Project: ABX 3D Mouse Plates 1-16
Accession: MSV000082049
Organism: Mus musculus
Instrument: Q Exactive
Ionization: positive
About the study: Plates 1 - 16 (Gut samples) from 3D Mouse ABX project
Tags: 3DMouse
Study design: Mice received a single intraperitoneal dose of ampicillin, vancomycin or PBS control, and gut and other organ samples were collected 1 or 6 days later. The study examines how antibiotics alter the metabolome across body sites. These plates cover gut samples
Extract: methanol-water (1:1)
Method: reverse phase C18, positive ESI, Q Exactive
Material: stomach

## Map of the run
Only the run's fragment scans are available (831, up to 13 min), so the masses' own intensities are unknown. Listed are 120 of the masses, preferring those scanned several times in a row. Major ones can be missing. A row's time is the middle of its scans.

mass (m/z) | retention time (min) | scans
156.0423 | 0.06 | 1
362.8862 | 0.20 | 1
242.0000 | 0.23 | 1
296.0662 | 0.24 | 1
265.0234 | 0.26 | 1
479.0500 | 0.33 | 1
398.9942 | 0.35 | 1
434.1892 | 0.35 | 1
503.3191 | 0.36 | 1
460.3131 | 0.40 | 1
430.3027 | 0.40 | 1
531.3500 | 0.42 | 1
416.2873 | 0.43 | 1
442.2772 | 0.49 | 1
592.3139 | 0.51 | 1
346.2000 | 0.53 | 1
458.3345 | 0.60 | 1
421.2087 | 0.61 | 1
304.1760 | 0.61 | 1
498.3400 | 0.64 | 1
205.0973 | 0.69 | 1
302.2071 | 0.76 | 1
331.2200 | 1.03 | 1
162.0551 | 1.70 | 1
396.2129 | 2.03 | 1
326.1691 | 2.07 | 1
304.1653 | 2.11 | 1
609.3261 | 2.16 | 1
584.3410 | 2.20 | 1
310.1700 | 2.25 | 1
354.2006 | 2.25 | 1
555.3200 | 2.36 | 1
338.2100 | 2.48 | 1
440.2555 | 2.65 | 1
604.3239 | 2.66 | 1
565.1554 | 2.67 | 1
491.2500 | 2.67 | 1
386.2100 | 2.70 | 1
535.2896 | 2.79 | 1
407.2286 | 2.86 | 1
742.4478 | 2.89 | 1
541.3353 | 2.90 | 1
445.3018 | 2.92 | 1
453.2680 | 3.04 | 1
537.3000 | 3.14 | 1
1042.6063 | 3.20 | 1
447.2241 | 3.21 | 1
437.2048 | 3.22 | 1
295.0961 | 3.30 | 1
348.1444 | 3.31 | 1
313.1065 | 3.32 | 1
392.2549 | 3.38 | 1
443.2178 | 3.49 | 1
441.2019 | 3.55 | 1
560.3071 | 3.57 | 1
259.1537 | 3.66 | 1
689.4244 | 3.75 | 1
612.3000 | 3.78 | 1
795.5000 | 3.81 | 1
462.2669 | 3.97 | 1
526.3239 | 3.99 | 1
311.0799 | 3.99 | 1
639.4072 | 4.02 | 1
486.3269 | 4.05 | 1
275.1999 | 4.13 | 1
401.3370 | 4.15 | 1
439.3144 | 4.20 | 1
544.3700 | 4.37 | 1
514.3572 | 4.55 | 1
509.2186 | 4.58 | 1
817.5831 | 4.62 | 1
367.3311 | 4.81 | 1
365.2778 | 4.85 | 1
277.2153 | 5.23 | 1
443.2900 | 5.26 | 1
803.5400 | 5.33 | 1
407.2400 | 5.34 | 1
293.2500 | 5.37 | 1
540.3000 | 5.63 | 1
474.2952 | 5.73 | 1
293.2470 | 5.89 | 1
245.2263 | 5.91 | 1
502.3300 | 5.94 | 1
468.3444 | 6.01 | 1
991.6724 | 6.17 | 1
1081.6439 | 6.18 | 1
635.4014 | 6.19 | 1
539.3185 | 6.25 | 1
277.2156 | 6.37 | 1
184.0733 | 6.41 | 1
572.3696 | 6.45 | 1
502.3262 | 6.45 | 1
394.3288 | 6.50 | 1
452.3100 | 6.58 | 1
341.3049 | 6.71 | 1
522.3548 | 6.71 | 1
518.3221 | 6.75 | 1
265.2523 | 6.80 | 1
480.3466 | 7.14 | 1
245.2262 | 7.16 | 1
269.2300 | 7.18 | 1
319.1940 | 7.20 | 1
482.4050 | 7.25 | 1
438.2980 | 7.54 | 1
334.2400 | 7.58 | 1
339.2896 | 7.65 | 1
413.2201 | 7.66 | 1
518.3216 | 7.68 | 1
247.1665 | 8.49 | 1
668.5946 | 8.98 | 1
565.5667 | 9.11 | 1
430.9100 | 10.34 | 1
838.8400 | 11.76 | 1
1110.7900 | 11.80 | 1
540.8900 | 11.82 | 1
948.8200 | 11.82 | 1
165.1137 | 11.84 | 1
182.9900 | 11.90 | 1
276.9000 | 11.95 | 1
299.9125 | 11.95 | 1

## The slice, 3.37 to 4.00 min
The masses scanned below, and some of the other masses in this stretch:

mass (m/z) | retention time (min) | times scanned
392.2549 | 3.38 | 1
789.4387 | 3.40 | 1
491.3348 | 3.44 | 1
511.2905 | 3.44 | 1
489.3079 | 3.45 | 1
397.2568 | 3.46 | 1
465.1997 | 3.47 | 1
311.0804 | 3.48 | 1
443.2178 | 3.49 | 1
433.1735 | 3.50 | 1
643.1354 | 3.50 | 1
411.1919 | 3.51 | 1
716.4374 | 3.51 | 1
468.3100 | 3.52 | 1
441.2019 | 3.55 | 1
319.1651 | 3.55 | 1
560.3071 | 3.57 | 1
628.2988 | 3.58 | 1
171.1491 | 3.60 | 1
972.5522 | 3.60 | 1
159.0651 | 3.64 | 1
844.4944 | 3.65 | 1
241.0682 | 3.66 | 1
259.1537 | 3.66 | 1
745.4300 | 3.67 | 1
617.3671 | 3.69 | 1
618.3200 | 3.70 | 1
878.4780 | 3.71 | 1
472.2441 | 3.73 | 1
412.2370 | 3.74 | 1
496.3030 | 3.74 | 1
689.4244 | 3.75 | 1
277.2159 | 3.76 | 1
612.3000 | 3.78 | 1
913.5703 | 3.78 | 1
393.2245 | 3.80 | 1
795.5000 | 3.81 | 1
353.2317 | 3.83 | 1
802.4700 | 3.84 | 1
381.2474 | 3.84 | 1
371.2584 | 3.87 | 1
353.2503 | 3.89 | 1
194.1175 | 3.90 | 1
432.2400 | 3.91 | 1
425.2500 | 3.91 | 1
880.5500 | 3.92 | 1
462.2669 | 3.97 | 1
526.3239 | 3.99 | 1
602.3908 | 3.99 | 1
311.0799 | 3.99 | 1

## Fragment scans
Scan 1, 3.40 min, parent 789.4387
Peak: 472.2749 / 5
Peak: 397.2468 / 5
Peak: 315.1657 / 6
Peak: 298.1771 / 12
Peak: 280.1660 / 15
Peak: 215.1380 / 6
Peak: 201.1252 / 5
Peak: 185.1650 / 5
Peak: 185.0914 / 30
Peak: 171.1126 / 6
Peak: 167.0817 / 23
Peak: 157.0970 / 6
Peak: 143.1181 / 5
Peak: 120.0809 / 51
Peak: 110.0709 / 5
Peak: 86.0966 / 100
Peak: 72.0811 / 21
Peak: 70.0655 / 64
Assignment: Small ions: 167.0817 C8H11N2O2+, 120.0809 C8H10N+, 86.0966 C5H12N+, 72.0811 C4H10N+, 70.0655 C4H8N+. Possible markers: 120.0809 (phenylalanine immonium), 86.0966 (leucine or isoleucine immonium), 70.0655 (proline immonium).

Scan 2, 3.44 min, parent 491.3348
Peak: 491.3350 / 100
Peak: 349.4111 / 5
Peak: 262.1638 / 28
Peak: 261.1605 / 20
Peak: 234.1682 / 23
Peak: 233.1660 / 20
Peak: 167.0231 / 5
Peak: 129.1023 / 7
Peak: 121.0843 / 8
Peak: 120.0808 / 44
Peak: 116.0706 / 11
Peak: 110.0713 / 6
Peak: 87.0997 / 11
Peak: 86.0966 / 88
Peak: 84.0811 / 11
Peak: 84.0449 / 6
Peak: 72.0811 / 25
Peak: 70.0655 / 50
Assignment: Small ions: 129.1023 C6H13N2O+, 120.0808 C8H10N+, 116.0706 C5H10NO2+, 110.0713 C5H8N3+, 86.0966 C5H12N+, 84.0811 C5H10N+, 84.0449 C4H6NO+, 72.0811 C4H10N+, 70.0655 C4H8N+. Possible markers: 120.0808 (phenylalanine immonium), 86.0966 (leucine or isoleucine immonium), 70.0655 (proline immonium).

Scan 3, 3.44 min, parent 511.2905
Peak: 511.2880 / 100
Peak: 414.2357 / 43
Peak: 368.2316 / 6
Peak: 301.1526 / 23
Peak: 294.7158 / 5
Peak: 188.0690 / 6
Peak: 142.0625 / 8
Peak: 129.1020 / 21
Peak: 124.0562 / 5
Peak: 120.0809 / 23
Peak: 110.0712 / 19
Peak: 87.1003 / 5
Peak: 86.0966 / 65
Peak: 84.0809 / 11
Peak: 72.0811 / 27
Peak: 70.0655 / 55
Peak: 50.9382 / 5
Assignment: Best ion formula, uncertain: C26H40N4NaO5+. Confidence 0.54.
Assigned peaks: 70.0655 C4H8N+; 72.0811 C4H10N+; 84.0809 C5H10N+; 86.0966 C5H12N+; 110.0712 C5H8N3+; 120.0809 C8H10N+; 129.1020 C6H13N2O+; 142.0625 C8H9NNa+; 188.0690 C9H11NNaO2+; 301.1526 C15H22N2NaO3+; 368.2316 C20H31N3NaO2+ loss of C6H9NO3; 414.2357 C21H33N3NaO4+ loss of C5H7NO; 511.2880 C26H40N4NaO5+ (precursor)

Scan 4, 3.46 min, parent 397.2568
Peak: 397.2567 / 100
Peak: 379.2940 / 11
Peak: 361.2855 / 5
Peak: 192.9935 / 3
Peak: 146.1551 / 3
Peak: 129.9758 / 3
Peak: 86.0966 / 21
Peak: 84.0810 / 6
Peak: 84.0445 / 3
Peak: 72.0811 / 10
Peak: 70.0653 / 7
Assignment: Small ions: 86.0966 C5H12N+, 84.0810 C5H10N+, 84.0445 C4H6NO+, 72.0811 C4H10N+, 70.0653 C4H8N+. Possible markers: 86.0966 (leucine or isoleucine immonium), 84.0810 (lysine or pipecolate immonium), 70.0653 (proline immonium).

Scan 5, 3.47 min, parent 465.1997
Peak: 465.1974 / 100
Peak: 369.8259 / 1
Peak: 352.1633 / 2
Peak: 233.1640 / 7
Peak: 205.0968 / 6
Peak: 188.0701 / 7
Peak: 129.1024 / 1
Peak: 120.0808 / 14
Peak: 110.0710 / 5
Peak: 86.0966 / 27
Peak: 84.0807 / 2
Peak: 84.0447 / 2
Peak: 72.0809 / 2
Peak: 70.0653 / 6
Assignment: C24H30N2NaO6+; most likely C24H30N2O6 as [M+Na]+. No structure assigned. Another ion of the same compound would help confirm this. Confidence 0.86.
Assigned peaks: 70.0653 C4H8N+; 72.0809 C4H10N+; 84.0447 C4H6NO+; 84.0807 C5H10N+; 86.0966 C5H12N+; 120.0808 C8H10N+; 129.1024 C6H13N2O+; 188.0701 C11H10NO2+; 205.0968 C11H13N2O2+; 233.1640 C14H21N2O+; 465.1974 C24H30N2NaO6+ (precursor)

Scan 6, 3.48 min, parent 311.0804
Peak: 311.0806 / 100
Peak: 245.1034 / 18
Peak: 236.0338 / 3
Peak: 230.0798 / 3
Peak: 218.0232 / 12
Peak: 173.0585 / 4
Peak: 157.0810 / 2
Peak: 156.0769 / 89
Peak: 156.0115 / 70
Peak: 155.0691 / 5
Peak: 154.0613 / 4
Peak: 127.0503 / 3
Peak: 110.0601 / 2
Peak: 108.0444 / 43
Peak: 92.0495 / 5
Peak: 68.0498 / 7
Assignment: C12H14N4O4S, seen as [M+H]+. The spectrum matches Sulfadimethoxine, c1cc(S(=O)(=O)Nc2cc(OC)nc(OC)n2)ccc1N (MSI level 2).
Assigned peaks: 92.0495 C6H6N+ from *c1ccc(N)cc1; 108.0444 C6H6NO+; 110.0601 C6H8NO+; 127.0503 C5H7N2O2+ loss of C7H8N2O2S; 154.0613 C6H8N3O2+ from *Nc1cc(OC)nc(OC)n1; 156.0115 C6H6NO2S+ from *S(=O)(=O)c1ccc(N)cc1; 156.0769 C6H10N3O2+ from *Nc1cc(OC)nc(OC)n1; 218.0232 C6H8N3O4S+ from *S(=O)(=O)Nc1cc(OC)nc(OC)n1; 245.1034 C12H13N4O2+ loss of H2O2S; 311.0806 C12H15N4O4S+ (precursor)

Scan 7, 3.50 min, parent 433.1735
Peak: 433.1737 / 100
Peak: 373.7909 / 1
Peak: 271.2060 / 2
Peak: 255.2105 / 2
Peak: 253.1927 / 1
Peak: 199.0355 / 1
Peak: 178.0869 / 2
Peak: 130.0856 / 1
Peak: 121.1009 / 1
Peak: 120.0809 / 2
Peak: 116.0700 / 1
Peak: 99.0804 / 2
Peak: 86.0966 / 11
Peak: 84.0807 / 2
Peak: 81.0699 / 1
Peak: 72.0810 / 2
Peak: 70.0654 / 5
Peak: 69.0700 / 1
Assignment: Best ion formula, uncertain: C23H26N2NaO5+. This scan alone may not settle the call. Confidence 0.70.
Assigned peaks: 69.0700 C5H9+; 70.0654 C4H8N+; 72.0810 C4H10N+; 81.0699 C6H9+; 84.0807 C5H10N+; 86.0966 C5H12N+; 99.0804 C6H11O+; 116.0700 C5H10NO2+; 120.0809 C8H10N+; 121.1009 C9H13+; 130.0856 C6H12NO2+; 178.0869 C10H12NO2+; 199.0355 C7H7N2O5+; 433.1737 C23H26N2NaO5+ (precursor)

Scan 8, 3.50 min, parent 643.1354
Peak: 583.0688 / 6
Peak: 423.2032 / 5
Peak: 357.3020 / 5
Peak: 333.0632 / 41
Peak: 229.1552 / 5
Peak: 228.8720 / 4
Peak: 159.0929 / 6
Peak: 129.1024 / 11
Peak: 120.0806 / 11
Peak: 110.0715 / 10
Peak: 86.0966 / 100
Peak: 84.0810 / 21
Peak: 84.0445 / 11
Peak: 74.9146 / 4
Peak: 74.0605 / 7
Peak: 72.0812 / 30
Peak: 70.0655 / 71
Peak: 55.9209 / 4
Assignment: Appears at about the same time as scan 6, and the two masses fit one molecule, C12H14N4O4S, as [M+H]+ there and [2M+Na]+ here. Likely Sulfadimethoxine, COc1cc(NS(=O)(=O)c2ccc(N)cc2)nc(OC)n1 (C12H14N4O4S, [2M+Na]+). Another ion of the same compound would help confirm this. Confidence 0.74.
Assigned peaks: 70.0655 C4H8N+; 72.0812 C4H10N+; 74.0605 C3H8NO+; 84.0445 C4H6NO+; 84.0810 C5H10N+; 86.0966 C5H12N+; 110.0715 C5H8N3+; 120.0806 C8H10N+; 129.1024 C6H13N2O+; 229.1552 C11H21N2O3+; 583.0688 C22H20N6NaO8S2+ loss of C2H8N2

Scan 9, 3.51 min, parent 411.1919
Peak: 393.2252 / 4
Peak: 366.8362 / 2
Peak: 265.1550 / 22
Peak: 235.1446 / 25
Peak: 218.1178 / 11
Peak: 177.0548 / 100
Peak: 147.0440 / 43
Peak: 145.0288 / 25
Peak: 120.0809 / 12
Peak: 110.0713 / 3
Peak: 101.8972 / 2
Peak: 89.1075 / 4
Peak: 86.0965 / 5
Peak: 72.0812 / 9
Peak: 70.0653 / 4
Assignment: Likely COc1cc(C=CC(=O)NCCCCNC(=O)C=Cc2ccc(O)cc2)ccc1O (C23H26N2O5, [M+H]+). Confidence 0.71. Likely class: Cinnamic acids and derivatives.
Assigned peaks: 70.0653 C4H8N+; 72.0812 C4H10N+; 86.0965 C5H12N+; 120.0809 C8H10N+; 145.0288 C9H5O2+; 147.0440 C9H7O2+ coumaroyl acylium; 177.0548 C10H9O3+ feruloyl acylium; 218.1178 C13H16NO2+ from *CCCCNC(=O)C=Cc1ccc(O)cc1; 235.1446 C13H19N2O2+ from *NCCCCNC(=O)C=Cc1ccc(O)cc1; 265.1550 C14H21N2O3+ loss of C9H6O2
Structure candidates for C23H26N2O5 [M+H]+, most likely first: 0.71 COc1cc(C=CC(=O)NCCCCNC(=O)C=Cc2ccc(O)cc2)ccc1O; 0.04 Coumaroyl feruloylputrescine, COc1cc(C=CC(=O)N(CCCCN)C(=O)C=Cc2ccc(O)cc2)ccc1O; 0.25 none of these

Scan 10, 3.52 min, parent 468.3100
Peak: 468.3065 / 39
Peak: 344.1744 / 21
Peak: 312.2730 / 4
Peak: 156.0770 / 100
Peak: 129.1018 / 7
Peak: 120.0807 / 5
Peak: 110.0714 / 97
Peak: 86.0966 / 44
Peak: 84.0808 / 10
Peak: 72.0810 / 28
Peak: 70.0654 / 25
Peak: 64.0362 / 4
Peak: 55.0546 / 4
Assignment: Small ions: 156.0770 C6H10N3O2+, 110.0714 C5H8N3+, 86.0966 C5H12N+, 84.0808 C5H10N+, 72.0810 C4H10N+, 70.0654 C4H8N+. Possible markers: 110.0714 (histidine immonium), 86.0966 (leucine or isoleucine immonium), 70.0654 (proline immonium).

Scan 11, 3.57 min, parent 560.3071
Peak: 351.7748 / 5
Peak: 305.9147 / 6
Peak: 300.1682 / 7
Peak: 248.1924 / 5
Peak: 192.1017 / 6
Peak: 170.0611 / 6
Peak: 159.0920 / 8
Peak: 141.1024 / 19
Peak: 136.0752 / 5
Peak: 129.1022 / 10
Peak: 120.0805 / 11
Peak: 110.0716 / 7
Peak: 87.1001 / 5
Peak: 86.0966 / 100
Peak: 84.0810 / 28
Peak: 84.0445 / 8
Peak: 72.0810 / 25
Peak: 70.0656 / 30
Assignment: C28H42N5O7+; most likely C28H41N5O7 as [M+H]+. No structure assigned. Confidence 0.89. Likely class: Polypeptides. This scan alone may not settle the call.
Assigned peaks: 70.0656 C4H8N+; 72.0810 C4H10N+; 84.0445 C4H6NO+; 84.0810 C5H10N+; 86.0966 C5H12N+; 110.0716 C5H8N3+; 120.0805 C8H10N+; 129.1022 C6H13N2O+; 136.0752 C8H10NO+; 141.1024 C7H13N2O+; 159.0920 C10H11N2+; 170.0611 C11H8NO+; 192.1017 C11H14NO2+

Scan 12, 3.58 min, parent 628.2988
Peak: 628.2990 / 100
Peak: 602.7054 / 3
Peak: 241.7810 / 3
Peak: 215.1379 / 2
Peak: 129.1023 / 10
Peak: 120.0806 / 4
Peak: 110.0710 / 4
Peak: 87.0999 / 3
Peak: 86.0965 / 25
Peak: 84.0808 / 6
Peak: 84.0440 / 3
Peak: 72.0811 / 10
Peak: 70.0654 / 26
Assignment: Small ions: 129.1023 C6H13N2O+, 120.0806 C8H10N+, 110.0710 C5H8N3+, 86.0965 C5H12N+, 84.0808 C5H10N+, 84.0440 C4H6NO+, 72.0811 C4H10N+, 70.0654 C4H8N+. Possible markers: 110.0710 (histidine immonium), 86.0965 (leucine or isoleucine immonium), 84.0808 (lysine or pipecolate immonium).

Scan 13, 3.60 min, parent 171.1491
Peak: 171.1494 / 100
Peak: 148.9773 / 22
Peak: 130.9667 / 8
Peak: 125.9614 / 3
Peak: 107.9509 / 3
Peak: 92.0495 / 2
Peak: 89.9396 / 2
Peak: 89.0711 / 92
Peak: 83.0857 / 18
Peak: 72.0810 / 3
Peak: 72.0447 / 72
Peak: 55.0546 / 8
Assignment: C9H19N2O+; most likely C9H18N2O as [M+H]+. No structure assigned. Confidence 0.89.
Assigned peaks: 55.0546 C4H7+ loss of C5H12N2O; 72.0447 C3H6NO+ loss of C6H13N; 83.0857 C6H11+ loss of C3H8N2O; 89.0711 C3H9N2O+ loss of C6H10; 171.1494 C9H19N2O+ (precursor)
Structure candidates for C9H18N2O [M+H]+, most likely first: 0.28 3-Cyclohexyl-1,1-dimethylurea, CN(C)C(=O)NC1CCCCC1; 0.72 none of these

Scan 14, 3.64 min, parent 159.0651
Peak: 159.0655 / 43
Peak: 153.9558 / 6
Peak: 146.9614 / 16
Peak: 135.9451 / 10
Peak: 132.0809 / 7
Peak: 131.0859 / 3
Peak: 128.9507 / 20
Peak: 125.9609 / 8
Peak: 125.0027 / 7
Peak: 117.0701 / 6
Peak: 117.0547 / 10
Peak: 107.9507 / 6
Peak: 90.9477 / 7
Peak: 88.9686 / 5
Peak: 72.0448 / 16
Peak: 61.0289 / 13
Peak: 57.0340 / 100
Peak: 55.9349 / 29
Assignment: Best ion formula, uncertain: C7H11O4+. Possibly formed in the source. Confidence 0.74.
Assigned peaks: 57.0340 C3H5O+ loss of C4H6O3; 61.0289 C2H5O2+ loss of C5H6O2; 117.0547 C5H9O3+ loss of C2H2O; 159.0655 C7H11O4+ (precursor)

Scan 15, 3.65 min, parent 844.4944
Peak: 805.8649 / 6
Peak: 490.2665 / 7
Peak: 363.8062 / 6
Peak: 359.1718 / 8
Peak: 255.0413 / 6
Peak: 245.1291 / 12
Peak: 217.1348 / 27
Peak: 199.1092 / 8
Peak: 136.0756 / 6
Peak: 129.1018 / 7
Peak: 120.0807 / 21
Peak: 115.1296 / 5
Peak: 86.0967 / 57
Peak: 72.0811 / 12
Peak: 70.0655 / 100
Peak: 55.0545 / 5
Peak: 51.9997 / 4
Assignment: C41H66N9O10+; most likely C41H65N9O10 as [M+H]+. No structure assigned. Confidence 0.87. Likely class: Polypeptides.
Assigned peaks: 55.0545 C4H7+; 70.0655 C4H8N+; 72.0811 C4H10N+; 86.0967 C5H12N+; 120.0807 C8H10N+; 129.1018 C6H13N2O+; 136.0756 C8H10NO+; 217.1348 C13H17N2O+; 245.1291 C14H17N2O2+

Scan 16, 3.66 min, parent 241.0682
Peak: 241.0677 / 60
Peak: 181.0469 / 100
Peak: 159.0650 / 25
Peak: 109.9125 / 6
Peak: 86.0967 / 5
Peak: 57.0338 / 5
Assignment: Likely triacetin, CC(=O)OCC(COC(C)=O)OC(C)=O (C9H14O6, [M+Na]+). Confidence 0.78. Likely class: Glycerolipids.
Assigned peaks: 57.0338 C3H5O+ loss of C6H9NaO5; 159.0650 C7H11O4+ loss of C2H3NaO2; 181.0469 C7H10NaO4+ loss of C2H4O2; 241.0677 C9H14NaO6+ (precursor)
Structure candidates for C9H14O6 [M+Na]+, most likely first: 0.78 triacetin, CC(=O)OCC(COC(C)=O)OC(C)=O; 0.22 none of these

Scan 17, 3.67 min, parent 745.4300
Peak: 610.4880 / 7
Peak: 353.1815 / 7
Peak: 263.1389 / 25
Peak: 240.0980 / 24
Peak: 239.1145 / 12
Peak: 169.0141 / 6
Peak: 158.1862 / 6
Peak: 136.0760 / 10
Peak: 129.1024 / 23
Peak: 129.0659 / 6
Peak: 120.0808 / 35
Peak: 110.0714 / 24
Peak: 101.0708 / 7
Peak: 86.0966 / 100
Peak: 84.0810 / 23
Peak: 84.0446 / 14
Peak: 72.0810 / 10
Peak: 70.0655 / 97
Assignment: Small ions: 136.0760 C8H10NO+, 129.1024 C6H13N2O+, 129.0659 C5H9N2O2+, 120.0808 C8H10N+, 110.0714 C5H8N3+, 101.0708 C4H9N2O+, 86.0966 C5H12N+, 84.0810 C5H10N+, 84.0446 C4H6NO+, 72.0810 C4H10N+, 70.0655 C4H8N+. Possible markers: 120.0808 (phenylalanine immonium), 110.0714 (histidine immonium), 86.0966 (leucine or isoleucine immonium).

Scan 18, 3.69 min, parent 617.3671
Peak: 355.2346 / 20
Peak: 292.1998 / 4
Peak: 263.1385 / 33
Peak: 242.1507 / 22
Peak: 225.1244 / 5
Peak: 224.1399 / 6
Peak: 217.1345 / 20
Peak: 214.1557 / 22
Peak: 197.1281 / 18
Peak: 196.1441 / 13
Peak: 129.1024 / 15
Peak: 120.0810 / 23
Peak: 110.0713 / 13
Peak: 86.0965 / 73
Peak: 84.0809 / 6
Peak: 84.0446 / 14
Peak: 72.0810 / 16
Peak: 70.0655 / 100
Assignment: C31H49N6O7+; most likely C31H48N6O7 as [M+H]+. No structure assigned. Confidence 0.90.
Assigned peaks: 70.0655 C4H8N+; 72.0810 C4H10N+; 84.0446 C4H6NO+; 84.0809 C5H10N+; 86.0965 C5H12N+; 110.0713 C5H8N3+; 120.0810 C8H10N+; 129.1024 C6H13N2O+; 196.1441 C10H18N3O+; 197.1281 C10H17N2O2+; 214.1557 C10H20N3O2+; 217.1345 C13H17N2O+; 224.1399 C11H18N3O2+; 225.1244 C11H17N2O3+; 242.1507 C11H20N3O3+; 263.1385 C14H19N2O3+; 355.2346 C17H31N4O4+

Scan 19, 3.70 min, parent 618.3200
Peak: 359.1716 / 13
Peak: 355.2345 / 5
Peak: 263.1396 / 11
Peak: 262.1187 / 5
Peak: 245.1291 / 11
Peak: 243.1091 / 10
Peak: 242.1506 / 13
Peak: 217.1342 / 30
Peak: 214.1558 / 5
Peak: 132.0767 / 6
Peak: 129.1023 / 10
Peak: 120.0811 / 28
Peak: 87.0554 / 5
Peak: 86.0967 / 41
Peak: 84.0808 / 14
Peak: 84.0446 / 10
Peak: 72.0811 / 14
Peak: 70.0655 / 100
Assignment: Small ions: 129.1023 C6H13N2O+, 120.0811 C8H10N+, 87.0554 C3H7N2O+, 86.0967 C5H12N+, 84.0808 C5H10N+, 84.0446 C4H6NO+, 72.0811 C4H10N+, 70.0655 C4H8N+. Possible markers: 120.0811 (phenylalanine immonium), 86.0967 (leucine or isoleucine immonium), 70.0655 (proline immonium).

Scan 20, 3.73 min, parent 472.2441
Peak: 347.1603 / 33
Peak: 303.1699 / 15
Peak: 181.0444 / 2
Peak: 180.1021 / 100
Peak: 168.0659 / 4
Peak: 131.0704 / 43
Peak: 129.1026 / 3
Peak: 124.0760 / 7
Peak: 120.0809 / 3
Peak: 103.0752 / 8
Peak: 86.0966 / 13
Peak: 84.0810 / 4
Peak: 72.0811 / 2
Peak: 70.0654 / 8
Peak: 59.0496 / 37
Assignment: Best ion formula, uncertain: C25H34N3O6+. Another ion of the same compound would help confirm this. Confidence 0.87.
Assigned peaks: 59.0496 C3H7O+; 70.0654 C4H8N+; 86.0966 C5H12N+; 103.0752 C5H11O2+; 124.0760 C7H10NO+; 131.0704 C6H11O3+; 180.1021 C10H14NO2+; 303.1699 C17H23N2O3+ loss of C8H11NO3; 347.1603 C18H23N2O5+ loss of C7H11NO

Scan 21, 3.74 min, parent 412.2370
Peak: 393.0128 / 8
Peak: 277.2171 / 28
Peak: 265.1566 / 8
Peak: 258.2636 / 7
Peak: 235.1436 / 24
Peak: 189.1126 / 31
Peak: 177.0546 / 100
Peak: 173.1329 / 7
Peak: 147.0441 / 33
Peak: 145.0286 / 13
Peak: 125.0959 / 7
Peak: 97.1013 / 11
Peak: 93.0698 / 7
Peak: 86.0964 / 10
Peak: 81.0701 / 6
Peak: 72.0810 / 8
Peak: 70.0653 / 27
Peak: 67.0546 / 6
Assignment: Small ions: 173.1329 C13H17+, 97.1013 C7H13+, 93.0698 C7H9+, 86.0964 C5H12N+, 81.0701 C6H9+, 72.0810 C4H10N+, 70.0653 C4H8N+, 67.0546 C5H7+. Possible markers: 70.0653 (proline immonium).

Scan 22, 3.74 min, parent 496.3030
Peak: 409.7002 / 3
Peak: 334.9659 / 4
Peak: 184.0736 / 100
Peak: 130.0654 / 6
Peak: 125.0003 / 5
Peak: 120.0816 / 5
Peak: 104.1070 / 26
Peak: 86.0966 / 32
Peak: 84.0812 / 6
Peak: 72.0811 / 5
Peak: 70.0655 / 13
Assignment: C23H47NO8P+; most likely C23H46NO8P as [M+H]+. No structure assigned. Confidence 0.92. Likely class: Glycerophospholipids.
Assigned peaks: 70.0655 C4H8N+; 72.0811 C4H10N+; 84.0812 C5H10N+; 86.0966 C5H12N+; 104.1070 C5H14NO+; 120.0816 C8H10N+; 125.0003 C2H6O4P+; 130.0654 C9H8N+; 184.0736 C5H15NO4P+

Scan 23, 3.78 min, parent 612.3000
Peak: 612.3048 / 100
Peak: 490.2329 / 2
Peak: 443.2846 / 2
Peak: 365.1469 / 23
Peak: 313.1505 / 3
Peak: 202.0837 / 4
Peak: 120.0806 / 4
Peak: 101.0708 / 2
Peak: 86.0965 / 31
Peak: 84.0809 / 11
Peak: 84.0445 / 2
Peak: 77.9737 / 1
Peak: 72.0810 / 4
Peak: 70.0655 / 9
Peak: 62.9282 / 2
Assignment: Small ions: 120.0806 C8H10N+, 101.0708 C4H9N2O+, 86.0965 C5H12N+, 84.0809 C5H10N+, 84.0445 C4H6NO+, 72.0810 C4H10N+, 70.0655 C4H8N+. Possible markers: 86.0965 (leucine or isoleucine immonium), 84.0809 (lysine or pipecolate immonium), 70.0655 (proline immonium).

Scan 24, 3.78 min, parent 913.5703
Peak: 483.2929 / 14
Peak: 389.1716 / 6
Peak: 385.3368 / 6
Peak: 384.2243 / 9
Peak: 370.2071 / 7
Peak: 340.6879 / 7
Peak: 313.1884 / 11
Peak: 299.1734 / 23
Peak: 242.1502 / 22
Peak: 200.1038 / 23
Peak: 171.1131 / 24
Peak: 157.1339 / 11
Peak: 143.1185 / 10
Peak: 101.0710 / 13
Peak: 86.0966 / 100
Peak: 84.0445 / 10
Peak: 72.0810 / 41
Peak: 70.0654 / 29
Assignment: Small ions: 171.1131 C8H15N2O2+, 157.1339 C8H17N2O+, 143.1185 C7H15N2O+, 101.0710 C4H9N2O+, 86.0966 C5H12N+, 84.0445 C4H6NO+, 72.0810 C4H10N+, 70.0654 C4H8N+. Possible markers: 86.0966 (leucine or isoleucine immonium), 70.0654 (proline immonium).

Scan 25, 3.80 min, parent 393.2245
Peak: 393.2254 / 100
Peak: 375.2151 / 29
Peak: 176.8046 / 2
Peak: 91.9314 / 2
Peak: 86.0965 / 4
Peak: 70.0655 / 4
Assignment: Mass differences fit H2O to 375.2151. Small ions: 86.0965 C5H12N+, 70.0655 C4H8N+.

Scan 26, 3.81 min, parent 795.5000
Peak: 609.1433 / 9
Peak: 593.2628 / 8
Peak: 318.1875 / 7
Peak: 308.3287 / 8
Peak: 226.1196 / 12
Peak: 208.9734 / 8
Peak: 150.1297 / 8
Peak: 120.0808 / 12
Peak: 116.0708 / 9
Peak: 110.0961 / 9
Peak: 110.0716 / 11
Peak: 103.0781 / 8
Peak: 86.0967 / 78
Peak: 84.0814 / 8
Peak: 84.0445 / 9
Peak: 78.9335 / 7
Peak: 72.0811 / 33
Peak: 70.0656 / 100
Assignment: Small ions: 120.0808 C8H10N+, 116.0708 C5H10NO2+, 110.0961 C7H12N+, 110.0716 C5H8N3+, 86.0967 C5H12N+, 84.0814 C5H10N+, 84.0445 C4H6NO+, 72.0811 C4H10N+, 70.0656 C4H8N+. Possible markers: 86.0967 (leucine or isoleucine immonium), 70.0656 (proline immonium).

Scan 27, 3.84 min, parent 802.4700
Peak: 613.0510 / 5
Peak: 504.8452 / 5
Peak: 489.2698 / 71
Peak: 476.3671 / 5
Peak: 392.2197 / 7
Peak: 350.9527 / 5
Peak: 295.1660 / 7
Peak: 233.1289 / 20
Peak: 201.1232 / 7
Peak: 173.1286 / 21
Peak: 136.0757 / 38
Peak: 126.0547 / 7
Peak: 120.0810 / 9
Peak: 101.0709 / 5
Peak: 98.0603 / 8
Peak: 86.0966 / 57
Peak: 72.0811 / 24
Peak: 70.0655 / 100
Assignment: Best ion formula, uncertain: C40H64N7O10+. Confidence 0.63.
Assigned peaks: 70.0655 C4H8N+; 72.0811 C4H10N+; 86.0966 C5H12N+; 98.0603 C5H8NO+; 101.0709 C4H9N2O+; 120.0810 C8H10N+; 126.0547 C6H8NO2+; 136.0757 C8H10NO+; 173.1286 C8H17N2O2+; 201.1232 C9H17N2O3+; 233.1289 C13H17N2O2+

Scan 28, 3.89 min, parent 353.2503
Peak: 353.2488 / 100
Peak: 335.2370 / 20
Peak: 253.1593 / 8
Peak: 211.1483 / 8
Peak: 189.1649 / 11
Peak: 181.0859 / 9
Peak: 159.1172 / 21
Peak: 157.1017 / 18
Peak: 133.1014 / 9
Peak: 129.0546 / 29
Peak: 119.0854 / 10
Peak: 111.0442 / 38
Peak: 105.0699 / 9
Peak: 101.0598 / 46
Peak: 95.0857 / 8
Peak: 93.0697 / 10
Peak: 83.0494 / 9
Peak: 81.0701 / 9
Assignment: Best ion formula, uncertain: C24H33O2+. Confidence 0.66.
Assigned peaks: 81.0701 C6H9+; 83.0494 C5H7O+; 93.0697 C7H9+; 95.0857 C7H11+; 101.0598 C5H9O2+; 105.0699 C8H9+; 111.0442 C6H7O2+; 119.0854 C9H11+; 133.1014 C10H13+; 157.1017 C12H13+ loss of C12H20O2; 159.1172 C12H15+ loss of C12H18O2; 189.1649 C14H21+ loss of C10H12O2; 211.1483 C16H19+ loss of C8H14O2; 253.1593 C18H21O+ loss of C6H12O; 335.2370 C24H31O+ loss of H2O; 353.2488 C24H33O2+ (precursor)

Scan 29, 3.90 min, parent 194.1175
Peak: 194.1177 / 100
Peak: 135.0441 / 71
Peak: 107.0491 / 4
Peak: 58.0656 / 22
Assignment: [M]+ of C11H16NO2; best candidate, uncertain: (4-carboxyphenyl)methyl-trimethylazanium, C[N+](C)(C)Cc1ccc(C(=O)O)cc1. Confidence 0.58.
Assigned peaks: 58.0656 C3H8N+ loss of C8H8O2; 107.0491 C7H7O+ loss of C4H9NO; 135.0441 C8H7O2+ loss of C3H9N; 194.1177 C11H16NO2+ (precursor)
Structure candidates for C11H16NO2 [M]+, most likely first: 0.58 (4-carboxyphenyl)methyl-trimethylazanium, C[N+](C)(C)Cc1ccc(C(=O)O)cc1; 0.06 (3-carboxyphenyl)methyl-trimethylazanium, C[N+](C)(C)Cc1cccc(C(=O)O)c1; 0.36 none of these

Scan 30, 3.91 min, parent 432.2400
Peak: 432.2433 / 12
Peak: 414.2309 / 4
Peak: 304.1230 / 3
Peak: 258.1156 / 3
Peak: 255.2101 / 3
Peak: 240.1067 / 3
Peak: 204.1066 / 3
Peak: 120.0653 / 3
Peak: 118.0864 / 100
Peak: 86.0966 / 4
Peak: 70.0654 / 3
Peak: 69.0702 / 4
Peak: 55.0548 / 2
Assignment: Best ion formula, uncertain: C21H38NO6S+. This scan alone may not settle the call. Confidence 0.57.
Assigned peaks: 69.0702 C5H9+; 86.0966 C5H12N+; 118.0864 C5H12NO2+; 432.2433 C21H38NO6S+ (precursor)

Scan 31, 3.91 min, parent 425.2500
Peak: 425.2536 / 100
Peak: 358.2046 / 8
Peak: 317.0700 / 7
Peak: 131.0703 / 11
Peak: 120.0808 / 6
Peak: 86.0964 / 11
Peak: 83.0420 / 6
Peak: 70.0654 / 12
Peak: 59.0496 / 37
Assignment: Small ions: 131.0703 C6H11O3+, 120.0808 C8H10N+, 86.0964 C5H12N+, 70.0654 C4H8N+, 59.0496 C3H7O+. Possible markers: 120.0808 (phenylalanine immonium), 86.0964 (leucine or isoleucine immonium), 70.0654 (proline immonium).

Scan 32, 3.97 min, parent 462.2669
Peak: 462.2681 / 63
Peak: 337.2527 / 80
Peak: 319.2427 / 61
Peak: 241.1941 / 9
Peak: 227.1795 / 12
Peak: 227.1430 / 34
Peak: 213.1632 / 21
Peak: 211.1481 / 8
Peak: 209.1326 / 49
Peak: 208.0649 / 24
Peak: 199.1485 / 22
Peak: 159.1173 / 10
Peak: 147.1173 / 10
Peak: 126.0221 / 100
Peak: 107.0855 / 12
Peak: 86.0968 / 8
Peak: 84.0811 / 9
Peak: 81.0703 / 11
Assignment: Best ion formula, uncertain: C26H40NO4S+. Confidence 0.64.
Assigned peaks: 81.0703 C6H9+; 84.0811 C5H10N+; 86.0968 C5H12N+; 107.0855 C8H11+; 126.0221 C2H8NO3S+; 147.1173 C11H15+; 159.1173 C12H15+; 199.1485 C15H19+; 208.0649 C7H14NO4S+; 209.1326 C16H17+; 211.1481 C16H19+; 213.1632 C16H21+; 227.1430 C16H19O+; 227.1795 C17H23+; 319.2427 C24H31+; 337.2527 C24H33O+ loss of C2H7NO3S; 462.2681 C26H40NO4S+ (precursor)

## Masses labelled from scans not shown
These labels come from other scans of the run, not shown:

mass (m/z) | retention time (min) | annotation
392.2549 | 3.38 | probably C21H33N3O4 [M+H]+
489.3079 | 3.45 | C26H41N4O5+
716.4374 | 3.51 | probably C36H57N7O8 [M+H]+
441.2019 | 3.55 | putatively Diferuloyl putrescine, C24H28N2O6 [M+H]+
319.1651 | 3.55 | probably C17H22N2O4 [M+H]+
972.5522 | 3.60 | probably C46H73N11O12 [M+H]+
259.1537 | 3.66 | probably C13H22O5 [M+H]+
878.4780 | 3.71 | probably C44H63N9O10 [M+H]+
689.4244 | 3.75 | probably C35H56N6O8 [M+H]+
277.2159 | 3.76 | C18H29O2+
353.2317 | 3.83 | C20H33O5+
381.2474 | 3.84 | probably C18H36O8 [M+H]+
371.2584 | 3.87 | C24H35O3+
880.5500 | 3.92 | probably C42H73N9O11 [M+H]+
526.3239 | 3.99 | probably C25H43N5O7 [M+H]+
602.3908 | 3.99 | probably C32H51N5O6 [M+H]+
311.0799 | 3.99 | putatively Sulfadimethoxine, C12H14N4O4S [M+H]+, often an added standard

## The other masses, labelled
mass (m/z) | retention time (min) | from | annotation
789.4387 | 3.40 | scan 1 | unassigned
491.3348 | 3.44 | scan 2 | unassigned
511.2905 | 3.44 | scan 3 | tentatively C26H40N4NaO5+
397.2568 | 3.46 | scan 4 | unassigned
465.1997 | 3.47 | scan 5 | probably C24H30N2O6 [M+Na]+
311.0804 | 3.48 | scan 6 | putatively Sulfadimethoxine, C12H14N4O4S [M+H]+, often an added standard
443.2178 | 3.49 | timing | probably [M+H]+ of the molecule that gives 465.1997 (C24H30N2O6)
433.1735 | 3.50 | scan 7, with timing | probably [M+Na]+ of the molecule that gives 411.1919 (C23H26N2O5)
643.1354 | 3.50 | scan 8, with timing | probably [2M+Na]+ of the molecule that gives 311.0804 (putatively Sulfadimethoxine), often an added standard
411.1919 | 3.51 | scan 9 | likely COc1cc(C=CC(=O)NCCCCNC(=O)C=Cc2ccc(O)cc2)ccc1O, C23H26N2O5 [M+H]+
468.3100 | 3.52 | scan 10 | unassigned
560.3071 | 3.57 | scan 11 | probably C28H41N5O7 [M+H]+
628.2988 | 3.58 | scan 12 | unassigned
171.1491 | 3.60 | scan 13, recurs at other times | probably C9H18N2O [M+H]+ (perhaps background, or a peak's tail)
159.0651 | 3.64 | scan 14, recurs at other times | tentatively C7H11O4+ (perhaps background, or a peak's tail)
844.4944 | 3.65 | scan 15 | probably C41H65N9O10 [M+H]+
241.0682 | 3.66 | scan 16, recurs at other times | likely triacetin, C9H14O6 [M+Na]+ (perhaps background, or a peak's tail)
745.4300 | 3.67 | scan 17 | unassigned
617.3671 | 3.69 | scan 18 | probably C31H48N6O7 [M+H]+
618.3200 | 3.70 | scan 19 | unassigned
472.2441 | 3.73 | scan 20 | tentatively C25H34N3O6+
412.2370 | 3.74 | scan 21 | unassigned
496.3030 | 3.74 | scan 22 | probably C23H46NO8P [M+H]+
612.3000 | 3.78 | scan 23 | unassigned
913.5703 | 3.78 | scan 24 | unassigned
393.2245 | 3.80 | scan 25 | unassigned
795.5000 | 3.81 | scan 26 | unassigned
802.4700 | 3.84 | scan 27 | tentatively C40H64N7O10+
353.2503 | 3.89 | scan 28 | tentatively C24H33O2+
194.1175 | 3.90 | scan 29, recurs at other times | tentatively (4-carboxyphenyl)methyl-trimethylazanium, C11H16NO2 [M]+, usually a lab contaminant (perhaps background, or a peak's tail)
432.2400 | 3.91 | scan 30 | tentatively C21H38NO6S+
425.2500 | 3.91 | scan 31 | unassigned
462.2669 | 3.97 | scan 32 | tentatively C26H40NO4S+

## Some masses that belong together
- At 3.47 min, 2 masses probably come from one molecule, C24H30N2O6: 465.1997 [M+Na]+ and 443.2178 [M+H]+.
- At 3.48 min, 2 masses probably come from one molecule, putatively Sulfadimethoxine (C12H14N4O4S), often an added standard: 311.0804 [M+H]+ and 643.1354 [2M+Na]+.
- At 3.51 min, 2 masses probably come from one molecule, likely COc1cc(C=CC(=O)NCCCCNC(=O)C=Cc2ccc(O)cc2)ccc1O (C23H26N2O5): 411.1919 [M+H]+ and 433.1735 [M+Na]+.